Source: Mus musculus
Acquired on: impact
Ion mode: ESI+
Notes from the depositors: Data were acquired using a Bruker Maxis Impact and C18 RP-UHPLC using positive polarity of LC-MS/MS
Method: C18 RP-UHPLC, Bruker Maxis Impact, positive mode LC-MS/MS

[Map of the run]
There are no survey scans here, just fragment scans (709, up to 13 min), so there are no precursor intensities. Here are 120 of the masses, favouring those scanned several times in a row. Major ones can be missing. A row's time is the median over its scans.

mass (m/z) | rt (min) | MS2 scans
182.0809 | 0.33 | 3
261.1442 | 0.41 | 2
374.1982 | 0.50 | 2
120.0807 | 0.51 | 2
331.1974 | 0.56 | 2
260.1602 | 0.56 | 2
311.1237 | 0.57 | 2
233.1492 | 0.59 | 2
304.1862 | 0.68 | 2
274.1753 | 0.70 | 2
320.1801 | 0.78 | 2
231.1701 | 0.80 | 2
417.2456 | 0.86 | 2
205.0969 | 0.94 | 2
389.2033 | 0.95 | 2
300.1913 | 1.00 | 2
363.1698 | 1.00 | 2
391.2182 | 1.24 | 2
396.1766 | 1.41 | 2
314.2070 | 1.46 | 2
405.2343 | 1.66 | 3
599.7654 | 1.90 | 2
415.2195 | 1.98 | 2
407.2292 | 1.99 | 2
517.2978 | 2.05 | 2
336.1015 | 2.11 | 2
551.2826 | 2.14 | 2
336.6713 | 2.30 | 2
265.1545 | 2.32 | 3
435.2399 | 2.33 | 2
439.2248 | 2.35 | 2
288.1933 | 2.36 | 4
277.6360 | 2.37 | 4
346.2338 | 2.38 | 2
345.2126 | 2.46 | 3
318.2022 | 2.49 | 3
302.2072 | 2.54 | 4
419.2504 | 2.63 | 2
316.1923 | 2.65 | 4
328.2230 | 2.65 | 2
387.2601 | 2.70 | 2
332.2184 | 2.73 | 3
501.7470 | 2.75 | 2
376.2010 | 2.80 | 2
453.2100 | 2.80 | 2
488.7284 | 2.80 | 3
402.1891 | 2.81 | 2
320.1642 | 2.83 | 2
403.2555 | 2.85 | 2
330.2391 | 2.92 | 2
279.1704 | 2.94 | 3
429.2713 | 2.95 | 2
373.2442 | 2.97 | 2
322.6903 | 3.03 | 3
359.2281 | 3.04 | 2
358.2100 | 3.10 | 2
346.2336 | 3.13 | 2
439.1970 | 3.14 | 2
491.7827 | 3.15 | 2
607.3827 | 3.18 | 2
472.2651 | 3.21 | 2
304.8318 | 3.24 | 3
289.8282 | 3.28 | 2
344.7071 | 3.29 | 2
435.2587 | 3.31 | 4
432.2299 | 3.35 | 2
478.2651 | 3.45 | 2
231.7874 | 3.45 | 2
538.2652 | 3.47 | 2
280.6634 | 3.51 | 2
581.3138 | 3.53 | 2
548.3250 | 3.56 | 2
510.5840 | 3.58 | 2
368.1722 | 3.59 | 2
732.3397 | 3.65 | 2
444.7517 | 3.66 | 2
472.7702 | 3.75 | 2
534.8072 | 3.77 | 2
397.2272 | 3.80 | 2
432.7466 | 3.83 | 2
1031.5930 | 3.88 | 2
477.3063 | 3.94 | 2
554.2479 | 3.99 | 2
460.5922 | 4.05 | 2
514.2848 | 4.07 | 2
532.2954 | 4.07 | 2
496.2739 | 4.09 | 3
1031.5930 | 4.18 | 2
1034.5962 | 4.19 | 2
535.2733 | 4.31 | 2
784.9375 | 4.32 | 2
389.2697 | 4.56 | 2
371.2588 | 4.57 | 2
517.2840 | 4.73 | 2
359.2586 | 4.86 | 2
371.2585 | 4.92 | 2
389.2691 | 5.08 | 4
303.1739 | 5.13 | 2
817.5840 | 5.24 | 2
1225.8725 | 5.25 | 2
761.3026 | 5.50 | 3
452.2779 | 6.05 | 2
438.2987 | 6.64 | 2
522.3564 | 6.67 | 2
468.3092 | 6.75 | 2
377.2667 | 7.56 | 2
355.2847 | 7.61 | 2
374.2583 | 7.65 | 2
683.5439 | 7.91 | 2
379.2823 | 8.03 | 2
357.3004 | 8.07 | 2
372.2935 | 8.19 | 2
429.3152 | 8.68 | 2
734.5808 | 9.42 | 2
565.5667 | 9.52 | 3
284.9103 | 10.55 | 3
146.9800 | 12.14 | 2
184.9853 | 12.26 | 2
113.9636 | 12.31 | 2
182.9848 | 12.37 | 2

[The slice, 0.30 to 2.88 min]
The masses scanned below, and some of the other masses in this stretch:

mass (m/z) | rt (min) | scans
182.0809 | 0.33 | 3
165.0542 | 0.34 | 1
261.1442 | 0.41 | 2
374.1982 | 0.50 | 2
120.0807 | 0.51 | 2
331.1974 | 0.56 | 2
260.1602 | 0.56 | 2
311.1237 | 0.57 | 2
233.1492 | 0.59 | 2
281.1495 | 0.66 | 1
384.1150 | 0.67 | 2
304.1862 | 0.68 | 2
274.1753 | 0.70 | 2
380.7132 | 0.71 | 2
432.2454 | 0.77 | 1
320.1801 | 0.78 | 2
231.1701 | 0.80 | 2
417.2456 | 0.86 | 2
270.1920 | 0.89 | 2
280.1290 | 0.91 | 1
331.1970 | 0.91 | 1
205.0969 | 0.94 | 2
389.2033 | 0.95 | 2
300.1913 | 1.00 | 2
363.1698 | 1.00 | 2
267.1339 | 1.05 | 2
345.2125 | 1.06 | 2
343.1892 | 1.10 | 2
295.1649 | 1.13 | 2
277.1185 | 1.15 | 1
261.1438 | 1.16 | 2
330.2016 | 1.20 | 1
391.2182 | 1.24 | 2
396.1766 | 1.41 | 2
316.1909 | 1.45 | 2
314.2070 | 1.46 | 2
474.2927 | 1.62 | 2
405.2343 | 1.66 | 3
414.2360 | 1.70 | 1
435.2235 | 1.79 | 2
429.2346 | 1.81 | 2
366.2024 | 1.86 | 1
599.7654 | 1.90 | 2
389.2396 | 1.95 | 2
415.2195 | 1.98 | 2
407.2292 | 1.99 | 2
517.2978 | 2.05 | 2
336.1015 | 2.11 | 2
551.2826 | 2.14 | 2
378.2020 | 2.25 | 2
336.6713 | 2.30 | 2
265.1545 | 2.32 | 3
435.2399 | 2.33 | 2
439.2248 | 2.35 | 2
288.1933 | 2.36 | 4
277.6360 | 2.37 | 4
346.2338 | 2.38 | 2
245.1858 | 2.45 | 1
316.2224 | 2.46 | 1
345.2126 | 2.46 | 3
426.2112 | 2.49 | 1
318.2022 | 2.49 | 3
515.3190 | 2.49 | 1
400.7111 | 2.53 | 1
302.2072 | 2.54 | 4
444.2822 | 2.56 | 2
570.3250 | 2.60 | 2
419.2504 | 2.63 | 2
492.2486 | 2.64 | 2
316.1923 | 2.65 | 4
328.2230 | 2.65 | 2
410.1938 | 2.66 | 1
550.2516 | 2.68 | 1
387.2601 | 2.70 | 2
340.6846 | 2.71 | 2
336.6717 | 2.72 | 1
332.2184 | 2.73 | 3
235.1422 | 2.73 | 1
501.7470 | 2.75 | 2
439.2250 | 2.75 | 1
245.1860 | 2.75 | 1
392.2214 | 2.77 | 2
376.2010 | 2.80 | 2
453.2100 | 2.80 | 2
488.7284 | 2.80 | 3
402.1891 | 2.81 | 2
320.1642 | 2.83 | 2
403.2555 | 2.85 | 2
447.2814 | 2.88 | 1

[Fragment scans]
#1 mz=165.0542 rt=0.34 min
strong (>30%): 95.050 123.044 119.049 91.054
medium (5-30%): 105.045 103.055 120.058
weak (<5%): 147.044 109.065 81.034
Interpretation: The ion is C9H9O3+. (p = 1.00)

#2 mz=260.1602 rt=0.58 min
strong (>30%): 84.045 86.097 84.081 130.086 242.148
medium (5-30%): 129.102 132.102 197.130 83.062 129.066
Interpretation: Assigned ions: 130.086 C6H12NO2+, 86.097 C5H12N+, 84.081 C5H10N+, 84.045 C4H6NO+. Likely formula C11H21N3O4 ([M+H]+, ion C11H22N3O4+). (p = 0.97) Likely class: Carboxylic acids and derivatives.

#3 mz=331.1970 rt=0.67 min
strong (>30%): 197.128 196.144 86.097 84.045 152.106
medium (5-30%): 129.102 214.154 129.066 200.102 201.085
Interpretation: Assigned product ions: 197.128 C10H17N2O2+, 196.144 C10H18N3O+. Likely formula C14H26N4O5 ([M+H]+, ion C14H27N4O5+). (p = 0.93).
Candidates for C14H26N4O5 [M+H]+, with the chance of each: 0.15 Gln-Leu-Ala, CC(C)CC(NC(=O)C(N)CCC(N)=O)C(=O)NC(C)C(=O)O; 0.04 Gln-Ile-Ala, CCC(C)C(NC(=O)C(N)CCC(N)=O)C(=O)NC(C)C(=O)O; 0.81 other

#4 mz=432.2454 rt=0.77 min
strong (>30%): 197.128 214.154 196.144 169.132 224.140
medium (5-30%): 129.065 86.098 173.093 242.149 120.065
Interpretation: Likely formula C18H33N5O7 ([M+H]+, ion C18H34N5O7+). (p = 0.96).
Candidates for C18H33N5O7 [M+H]+, with the chance of each: 0.13 CC(C)CC(NC(=O)C(N)CCC(N)=O)C(=O)NC(C)C(=O)NC(C(=O)O)C(C)O (in silico); 0.03 CCC(C)C(NC(=O)C(N)CCC(N)=O)C(=O)NC(C)C(=O)NC(C(=O)O)C(C)O (in silico); 0.84 other

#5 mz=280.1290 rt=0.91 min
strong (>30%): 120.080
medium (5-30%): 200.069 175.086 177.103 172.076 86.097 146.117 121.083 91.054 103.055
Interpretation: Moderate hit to asparaginyl-phenylalanine, O=C(N)CC(N)C(=O)NC(Cc1ccccc1)C(=O)O; C13H17N3O4 as [M+H]+. The formula is firmer than the structure.

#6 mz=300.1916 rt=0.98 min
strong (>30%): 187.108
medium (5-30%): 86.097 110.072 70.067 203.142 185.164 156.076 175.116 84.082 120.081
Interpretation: Likely formula C14H25N3O4 ([M+H]+, ion C14H26N3O4+). (p = 0.97).
Candidates for C14H25N3O4 [M+H]+, with the chance of each: 0.06 Ile-Pro-Ala, CCC(C)C(N)C(=O)N1CCCC1C(=O)NC(C)C(=O)O; 0.04 Leu-Pro-Ala, CC(C)CC(N)C(=O)N1CCCC1C(=O)NC(C)C(=O)O; 0.90 other

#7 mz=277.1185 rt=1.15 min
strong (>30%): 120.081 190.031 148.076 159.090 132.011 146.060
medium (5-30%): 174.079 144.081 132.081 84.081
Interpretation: The ion is C14H17N2O4+. (p = 0.93) Likely class: Carboxylic acids and derivatives.

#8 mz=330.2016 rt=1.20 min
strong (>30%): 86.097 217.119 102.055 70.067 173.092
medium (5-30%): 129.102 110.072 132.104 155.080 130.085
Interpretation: Likely formula C15H27N3O5 ([M+H]+, ion C15H28N3O5+). (p = 0.94).
Candidates for C15H27N3O5 [M+H]+, with the chance of each: 0.08 Ile-Pro-Thr, CCC(C)C(N)C(=O)N1CCCC1C(=O)NC(C(=O)O)C(C)O; 0.04 Leu-Thr-Pro, CC(C)CC(N)C(=O)NC(C(=O)N1CCCC1C(=O)O)C(C)O; 0.88 other

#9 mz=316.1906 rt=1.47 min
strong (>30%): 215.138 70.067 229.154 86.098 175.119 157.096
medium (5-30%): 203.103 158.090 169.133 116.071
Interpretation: Tentative composition C19H26NO3+. The call may need more than this one scan. Much of the strong signal is not assigned to this ion.

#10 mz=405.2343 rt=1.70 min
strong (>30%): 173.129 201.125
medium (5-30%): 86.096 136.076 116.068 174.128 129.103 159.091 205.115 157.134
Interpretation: Likely formula C17H32N4O7 ([M+H]+, ion C17H33N4O7+). (p = 0.74)

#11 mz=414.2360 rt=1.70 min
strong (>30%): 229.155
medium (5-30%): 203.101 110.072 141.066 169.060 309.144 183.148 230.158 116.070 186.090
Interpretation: Small ions: 141.066 C6H9N2O2+, 116.070 C5H10NO2+. No formula scored well. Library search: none.

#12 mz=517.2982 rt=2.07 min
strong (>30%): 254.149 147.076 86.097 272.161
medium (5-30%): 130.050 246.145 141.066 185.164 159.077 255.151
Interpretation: Small ions: 159.077 C6H11N2O3+, 147.076 C5H11N2O3+, 141.066 C6H9N2O2+, 130.050 C5H8NO3+, 86.097 C5H12N+. Possible markers: 86.097 (leucine or isoleucine immonium). No formula scored well. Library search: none.

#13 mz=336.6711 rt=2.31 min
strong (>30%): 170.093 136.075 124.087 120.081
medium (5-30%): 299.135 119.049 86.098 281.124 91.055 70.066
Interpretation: Small ions: 124.087 C6H10N3+, 91.055 C7H7+. Possible markers: 91.055 (benzyl or tropylium). No formula scored well. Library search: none.

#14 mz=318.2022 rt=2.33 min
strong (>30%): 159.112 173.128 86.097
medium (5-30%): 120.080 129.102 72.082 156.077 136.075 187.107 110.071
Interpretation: The ion is C14H28N3O5+. This scan alone may not settle the call.

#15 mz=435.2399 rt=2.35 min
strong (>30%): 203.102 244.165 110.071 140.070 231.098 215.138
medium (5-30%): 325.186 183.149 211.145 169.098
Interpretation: Small ions: 110.071 C5H8N3+. Possible markers: 110.071 (histidine immonium). No formula scored well. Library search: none.

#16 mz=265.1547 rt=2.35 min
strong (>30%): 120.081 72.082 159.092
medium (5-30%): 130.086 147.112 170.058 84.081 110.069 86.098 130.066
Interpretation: Likely Phenylalanylvaline, CC(C)C(NC(=O)C(N)Cc1ccccc1)C(=O)O or a close isomer (C14H20N2O3, [M+H]+). (p = 0.74) Likely class: Carboxylic acids and derivatives. This scan alone may not settle the call.

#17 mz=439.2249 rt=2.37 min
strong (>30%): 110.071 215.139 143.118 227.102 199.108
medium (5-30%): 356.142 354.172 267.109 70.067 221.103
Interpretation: Small ions: 110.071 C5H8N3+. Possible markers: 110.071 (histidine immonium). No formula scored well. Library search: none.

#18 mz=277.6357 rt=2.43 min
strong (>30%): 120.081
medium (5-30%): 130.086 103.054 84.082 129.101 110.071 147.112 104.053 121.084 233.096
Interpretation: No formula scored well. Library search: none.

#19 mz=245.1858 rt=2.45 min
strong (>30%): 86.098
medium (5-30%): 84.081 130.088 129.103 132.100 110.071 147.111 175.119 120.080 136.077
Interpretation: The ion is C12H25N2O3+. This scan alone may not settle the call.

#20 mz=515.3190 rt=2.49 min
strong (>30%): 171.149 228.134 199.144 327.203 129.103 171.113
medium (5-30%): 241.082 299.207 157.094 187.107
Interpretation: Fragments: 228.134 C10H18N3O3+, 199.144 C10H19N2O2+, 171.149 C9H19N2O+. Likely formula C23H42N6O7 ([M+H]+, ion C23H43N6O7+). (p = 0.89).
Candidates for C23H42N6O7 [M+H]+, with the chance of each: 0.17 CC(NC(=O)C(NC(=O)CNC(=O)C(C)NC(=O)C(NC(=O)C(N)C(C)C)C(C)C)C(C)C)C(=O)O (in silico); 0.83 other

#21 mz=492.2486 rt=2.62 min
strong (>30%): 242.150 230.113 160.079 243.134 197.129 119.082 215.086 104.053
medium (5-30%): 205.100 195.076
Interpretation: Peaks explained: 242.150 C11H20N3O3+, 230.113 C9H16N3O4+. Likely formula C20H37N5O7S ([M+H]+, ion C20H38N5O7S+). (p = 0.73).
Candidates for C20H37N5O7S [M+H]+, with the chance of each: 0.08 CSCCC(N)C(=O)NC(C(=O)NC(CCC(N)=O)C(=O)NC(CC(C)C)C(=O)O)C(C)O (in silico); 0.04 CCC(C)C(NC(=O)C(CCC(N)=O)NC(=O)C(NC(=O)C(N)CCSC)C(C)O)C(=O)O (in silico); 0.88 other

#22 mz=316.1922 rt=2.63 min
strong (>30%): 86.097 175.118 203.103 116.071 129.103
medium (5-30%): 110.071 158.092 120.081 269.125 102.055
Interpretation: Tentative composition C19H26NO3+. The call may need more than this one scan. Much of the strong signal is not assigned to this ion.

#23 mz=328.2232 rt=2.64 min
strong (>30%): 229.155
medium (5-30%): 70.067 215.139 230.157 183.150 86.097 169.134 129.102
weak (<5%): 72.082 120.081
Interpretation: Peaks explained: 229.155 C11H21N2O3+, 215.139 C10H19N2O3+, 183.150 C10H19N2O+, 169.134 C9H17N2O+, 86.097 C5H12N+. [M+H]+ of C16H29N3O4; a weak lead is CCC(C)C(NC(=O)C1CCCN1C(=O)C(N)C(C)C)C(=O)O or something close to it. (p = 0.52).
Candidates for C16H29N3O4 [M+H]+, with the chance of each: 0.32 CCC(C)C(NC(=O)C1CCCN1C(=O)C(N)C(C)C)C(=O)O; 0.21 Diprotin B, CC(C)CC(NC(=O)C1CCCN1C(=O)C(N)C(C)C)C(=O)O; 0.04 Ile-Pro-Val, CCC(C)C(N)C(=O)N1CCCC1C(=O)NC(C(=O)O)C(C)C; 0.43 other

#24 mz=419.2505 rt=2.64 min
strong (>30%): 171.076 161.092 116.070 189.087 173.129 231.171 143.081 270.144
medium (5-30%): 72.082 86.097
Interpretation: [M+H]+ of C18H34N4O7; a weak lead is CC(C)CC(NC(=O)C(NC(=O)C(NC(=O)C(N)CO)C(C)O)C(C)C)C(=O)O or something close to it. (p = 0.51).
Candidates for C18H34N4O7 [M+H]+, with the chance of each: 0.22 CC(C)CC(NC(=O)C(NC(=O)C(NC(=O)C(N)CO)C(C)O)C(C)C)C(=O)O; 0.04 CCC(C)C(NC(=O)C(NC(=O)C(NC(=O)C(N)CO)C(C)O)C(C)C)C(=O)O (in silico); 0.74 other

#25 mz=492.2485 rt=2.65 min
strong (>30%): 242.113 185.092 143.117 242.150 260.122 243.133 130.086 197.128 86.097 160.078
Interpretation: Likely formula C20H37N5O7S ([M+H]+, ion C20H38N5O7S+). This scan alone may not settle the call. (p = 0.79)

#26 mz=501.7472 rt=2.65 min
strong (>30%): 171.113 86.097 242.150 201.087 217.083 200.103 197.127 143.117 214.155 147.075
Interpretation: Small ions: 171.113 C8H15N2O2+, 86.097 C5H12N+. Possible markers: 86.097 (leucine or isoleucine immonium). No formula scored well. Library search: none.

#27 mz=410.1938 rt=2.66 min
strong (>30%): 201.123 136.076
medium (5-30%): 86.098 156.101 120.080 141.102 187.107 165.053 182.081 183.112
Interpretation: Likely formula C19H27N3O7 ([M+H]+, ion C19H28N3O7+). (p = 0.91) Likely class: Polypeptides.

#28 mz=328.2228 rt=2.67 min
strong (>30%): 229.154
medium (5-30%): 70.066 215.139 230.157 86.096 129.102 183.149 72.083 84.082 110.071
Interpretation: [M+H]+ of C16H29N3O4; a weak lead is CCC(C)C(NC(=O)C1CCCN1C(=O)C(N)C(C)C)C(=O)O or something close to it. (p = 0.52).
Candidates for C16H29N3O4 [M+H]+, with the chance of each: 0.32 CCC(C)C(NC(=O)C1CCCN1C(=O)C(N)C(C)C)C(=O)O; 0.21 Diprotin B, CC(C)CC(NC(=O)C1CCCN1C(=O)C(N)C(C)C)C(=O)O; 0.04 Ile-Pro-Val, CCC(C)C(N)C(=O)N1CCCC1C(=O)NC(C(=O)O)C(C)C; 0.43 other

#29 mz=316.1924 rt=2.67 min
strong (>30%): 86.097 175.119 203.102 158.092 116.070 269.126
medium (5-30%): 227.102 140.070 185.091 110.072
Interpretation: Small ions: 116.070 C5H10NO2+. No formula scored well. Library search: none.

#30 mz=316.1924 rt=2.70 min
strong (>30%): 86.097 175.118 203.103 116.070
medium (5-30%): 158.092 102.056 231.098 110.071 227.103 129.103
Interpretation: Tentative composition C19H26NO3+. The call may need more than this one scan. Much of the strong signal is not assigned to this ion.

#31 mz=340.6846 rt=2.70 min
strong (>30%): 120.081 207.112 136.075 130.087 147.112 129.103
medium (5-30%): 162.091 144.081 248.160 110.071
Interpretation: Small ions: 130.087 C6H12NO2+, 110.071 C5H8N3+. Possible markers: 110.071 (histidine immonium). No formula scored well. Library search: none.

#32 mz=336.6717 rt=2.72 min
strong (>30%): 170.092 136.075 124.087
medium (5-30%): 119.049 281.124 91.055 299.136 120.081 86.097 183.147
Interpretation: Small ions: 136.075 C8H10NO+, 124.087 C6H10N3+, 91.055 C7H7+, 86.097 C5H12N+. Possible markers: 136.075 (tyrosine immonium), 91.055 (benzyl or tropylium). No formula scored well. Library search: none.

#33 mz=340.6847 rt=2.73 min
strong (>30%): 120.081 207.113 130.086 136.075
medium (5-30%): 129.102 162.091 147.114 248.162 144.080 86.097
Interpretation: Small ions: 136.075 C8H10NO+. Possible markers: 136.075 (tyrosine immonium). No formula scored well. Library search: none.

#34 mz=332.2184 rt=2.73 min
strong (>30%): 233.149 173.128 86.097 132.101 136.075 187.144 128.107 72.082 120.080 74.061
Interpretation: [M+H]+ of C15H29N3O5; a weak lead is Ile-Thr-Val, CCC(C)C(N)C(=O)NC(C(=O)NC(C(=O)O)C(C)C)C(C)O or something close to it. (p = 0.51)

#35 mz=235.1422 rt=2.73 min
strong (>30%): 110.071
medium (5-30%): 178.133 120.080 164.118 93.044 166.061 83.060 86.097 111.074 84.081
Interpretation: Small ions: 164.118 C9H14N3+, 93.044 C5H5N2+, 86.097 C5H12N+, 84.081 C5H10N+, 83.060 C4H7N2+. No formula scored well. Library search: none.

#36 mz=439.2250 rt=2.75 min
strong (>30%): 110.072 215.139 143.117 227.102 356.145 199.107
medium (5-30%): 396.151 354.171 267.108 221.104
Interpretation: Small ions: 110.072 C5H8N3+. Possible markers: 110.072 (histidine immonium). No formula scored well. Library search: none.

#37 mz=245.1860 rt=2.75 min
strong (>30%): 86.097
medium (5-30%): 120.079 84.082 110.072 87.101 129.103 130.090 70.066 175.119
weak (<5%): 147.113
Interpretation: Likely H-Ile-Leu-OH, CCC(C)C(N)C(=O)NC(CC(C)C)C(=O)O or a close isomer (C12H24N2O3, [M+H]+). (p = 0.76) Likely class: Carboxylic acids and derivatives.

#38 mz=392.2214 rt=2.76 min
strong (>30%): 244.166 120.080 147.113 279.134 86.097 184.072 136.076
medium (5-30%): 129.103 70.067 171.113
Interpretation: Small ions: 147.113 C6H15N2O2+, 136.076 C8H10NO+, 86.097 C5H12N+. Possible markers: 136.076 (tyrosine immonium). Tentative formulas, best first: C17H34N3O5S+ 0.11. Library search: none.

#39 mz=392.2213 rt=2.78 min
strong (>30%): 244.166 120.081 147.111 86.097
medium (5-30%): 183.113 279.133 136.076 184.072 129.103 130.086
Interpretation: Small ions: 136.076 C8H10NO+. Possible markers: 136.076 (tyrosine immonium). No formula scored well. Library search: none.

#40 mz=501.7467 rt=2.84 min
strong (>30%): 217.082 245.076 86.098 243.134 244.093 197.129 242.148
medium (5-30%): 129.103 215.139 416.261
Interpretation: No formula scored well. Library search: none.

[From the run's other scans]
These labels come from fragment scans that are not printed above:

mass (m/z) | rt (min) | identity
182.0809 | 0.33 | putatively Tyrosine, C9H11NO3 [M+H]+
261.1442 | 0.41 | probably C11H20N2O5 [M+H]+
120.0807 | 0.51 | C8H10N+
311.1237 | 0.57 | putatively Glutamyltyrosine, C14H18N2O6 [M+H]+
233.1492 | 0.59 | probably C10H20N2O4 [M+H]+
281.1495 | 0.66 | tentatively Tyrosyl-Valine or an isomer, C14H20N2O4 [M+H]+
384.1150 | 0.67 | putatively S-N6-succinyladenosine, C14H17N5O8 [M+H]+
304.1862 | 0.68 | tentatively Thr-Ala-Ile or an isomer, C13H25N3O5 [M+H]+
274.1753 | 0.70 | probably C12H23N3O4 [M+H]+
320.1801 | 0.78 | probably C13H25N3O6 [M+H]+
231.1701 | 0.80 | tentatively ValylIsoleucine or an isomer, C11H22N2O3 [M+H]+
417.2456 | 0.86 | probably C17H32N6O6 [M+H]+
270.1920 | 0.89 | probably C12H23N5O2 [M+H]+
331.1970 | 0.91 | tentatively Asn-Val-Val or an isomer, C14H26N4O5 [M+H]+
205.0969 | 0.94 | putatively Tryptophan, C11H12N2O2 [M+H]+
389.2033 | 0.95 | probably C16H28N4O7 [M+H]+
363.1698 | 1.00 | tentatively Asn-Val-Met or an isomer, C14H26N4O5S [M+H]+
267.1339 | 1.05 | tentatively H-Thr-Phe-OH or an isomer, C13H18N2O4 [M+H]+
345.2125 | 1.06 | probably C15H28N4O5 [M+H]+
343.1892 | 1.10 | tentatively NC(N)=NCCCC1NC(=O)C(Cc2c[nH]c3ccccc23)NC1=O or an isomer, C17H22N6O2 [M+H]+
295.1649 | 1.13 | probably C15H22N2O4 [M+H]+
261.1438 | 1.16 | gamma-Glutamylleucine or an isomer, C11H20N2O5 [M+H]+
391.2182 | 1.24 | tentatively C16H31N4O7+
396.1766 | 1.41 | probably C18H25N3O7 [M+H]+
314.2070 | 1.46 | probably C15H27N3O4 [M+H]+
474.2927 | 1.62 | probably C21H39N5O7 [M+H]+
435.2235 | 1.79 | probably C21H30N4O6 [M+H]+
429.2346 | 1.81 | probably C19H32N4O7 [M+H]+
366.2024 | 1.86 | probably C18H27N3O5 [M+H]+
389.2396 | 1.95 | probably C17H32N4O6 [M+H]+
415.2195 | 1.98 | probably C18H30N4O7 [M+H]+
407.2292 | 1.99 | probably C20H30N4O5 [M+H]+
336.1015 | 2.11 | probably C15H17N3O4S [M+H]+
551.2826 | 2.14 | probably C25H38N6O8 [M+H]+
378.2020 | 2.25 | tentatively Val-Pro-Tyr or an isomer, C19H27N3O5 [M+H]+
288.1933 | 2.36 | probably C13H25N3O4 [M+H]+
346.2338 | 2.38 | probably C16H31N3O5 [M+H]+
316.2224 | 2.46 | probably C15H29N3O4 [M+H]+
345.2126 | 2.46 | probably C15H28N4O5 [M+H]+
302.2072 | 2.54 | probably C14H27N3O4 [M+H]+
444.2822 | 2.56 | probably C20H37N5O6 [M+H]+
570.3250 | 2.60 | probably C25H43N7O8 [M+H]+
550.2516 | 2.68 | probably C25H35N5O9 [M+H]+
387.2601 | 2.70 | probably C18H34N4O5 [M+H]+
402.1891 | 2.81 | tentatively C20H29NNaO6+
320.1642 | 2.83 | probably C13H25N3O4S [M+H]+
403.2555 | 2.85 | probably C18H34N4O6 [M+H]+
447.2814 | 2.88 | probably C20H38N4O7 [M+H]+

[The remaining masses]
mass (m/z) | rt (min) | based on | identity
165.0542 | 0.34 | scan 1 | C9H9O3+
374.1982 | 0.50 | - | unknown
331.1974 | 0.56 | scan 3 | probably C14H26N4O5 [M+H]+
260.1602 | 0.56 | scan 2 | probably C11H21N3O4 [M+H]+
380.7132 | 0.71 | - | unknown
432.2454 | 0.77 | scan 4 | probably C18H33N5O7 [M+H]+
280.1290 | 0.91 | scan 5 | tentatively asparaginyl-phenylalanine or an isomer, C13H17N3O4 [M+H]+
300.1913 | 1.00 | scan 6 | probably C14H25N3O4 [M+H]+
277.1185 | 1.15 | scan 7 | C14H17N2O4+
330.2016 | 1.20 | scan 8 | probably C15H27N3O5 [M+H]+
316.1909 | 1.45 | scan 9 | tentatively C19H26NO3+ (the spectrum may be mixed)
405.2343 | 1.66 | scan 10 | probably C17H32N4O7 [M+H]+
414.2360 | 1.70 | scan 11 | unknown
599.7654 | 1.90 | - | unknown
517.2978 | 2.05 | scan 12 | unknown
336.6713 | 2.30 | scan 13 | unknown
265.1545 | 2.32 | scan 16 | likely Phenylalanylvaline or an isomer, C14H20N2O3 [M+H]+
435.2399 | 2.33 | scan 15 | unknown
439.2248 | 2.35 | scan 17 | unknown
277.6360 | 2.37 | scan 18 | unknown
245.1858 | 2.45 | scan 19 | probably C12H25N2O3+
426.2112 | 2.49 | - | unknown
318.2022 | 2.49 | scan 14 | probably C14H28N3O5+
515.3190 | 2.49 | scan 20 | probably C23H42N6O7 [M+H]+
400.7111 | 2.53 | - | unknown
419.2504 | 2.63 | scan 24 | tentatively CC(C)CC(NC(=O)C(NC(=O)C(NC(=O)C(N)CO)C(C)O)C(C)C)C(=O)O or an isomer, C18H34N4O7 [M+H]+
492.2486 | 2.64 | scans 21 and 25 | probably C20H37N5O7S [M+H]+
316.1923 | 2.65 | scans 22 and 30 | tentatively C19H26NO3+ (the spectrum may be mixed)
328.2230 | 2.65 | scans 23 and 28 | tentatively CCC(C)C(NC(=O)C1CCCN1C(=O)C(N)C(C)C)C(=O)O or an isomer, C16H29N3O4 [M+H]+
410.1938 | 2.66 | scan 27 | probably C19H27N3O7 [M+H]+
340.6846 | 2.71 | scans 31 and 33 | unknown
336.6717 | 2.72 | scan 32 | unknown
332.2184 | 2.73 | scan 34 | tentatively Ile-Thr-Val or an isomer, C15H29N3O5 [M+H]+
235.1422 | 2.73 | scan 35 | unknown
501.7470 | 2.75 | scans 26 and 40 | unknown
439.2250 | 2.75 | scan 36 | unknown
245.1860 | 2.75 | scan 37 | likely H-Ile-Leu-OH or an isomer, C12H24N2O3 [M+H]+
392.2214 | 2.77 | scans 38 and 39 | unknown
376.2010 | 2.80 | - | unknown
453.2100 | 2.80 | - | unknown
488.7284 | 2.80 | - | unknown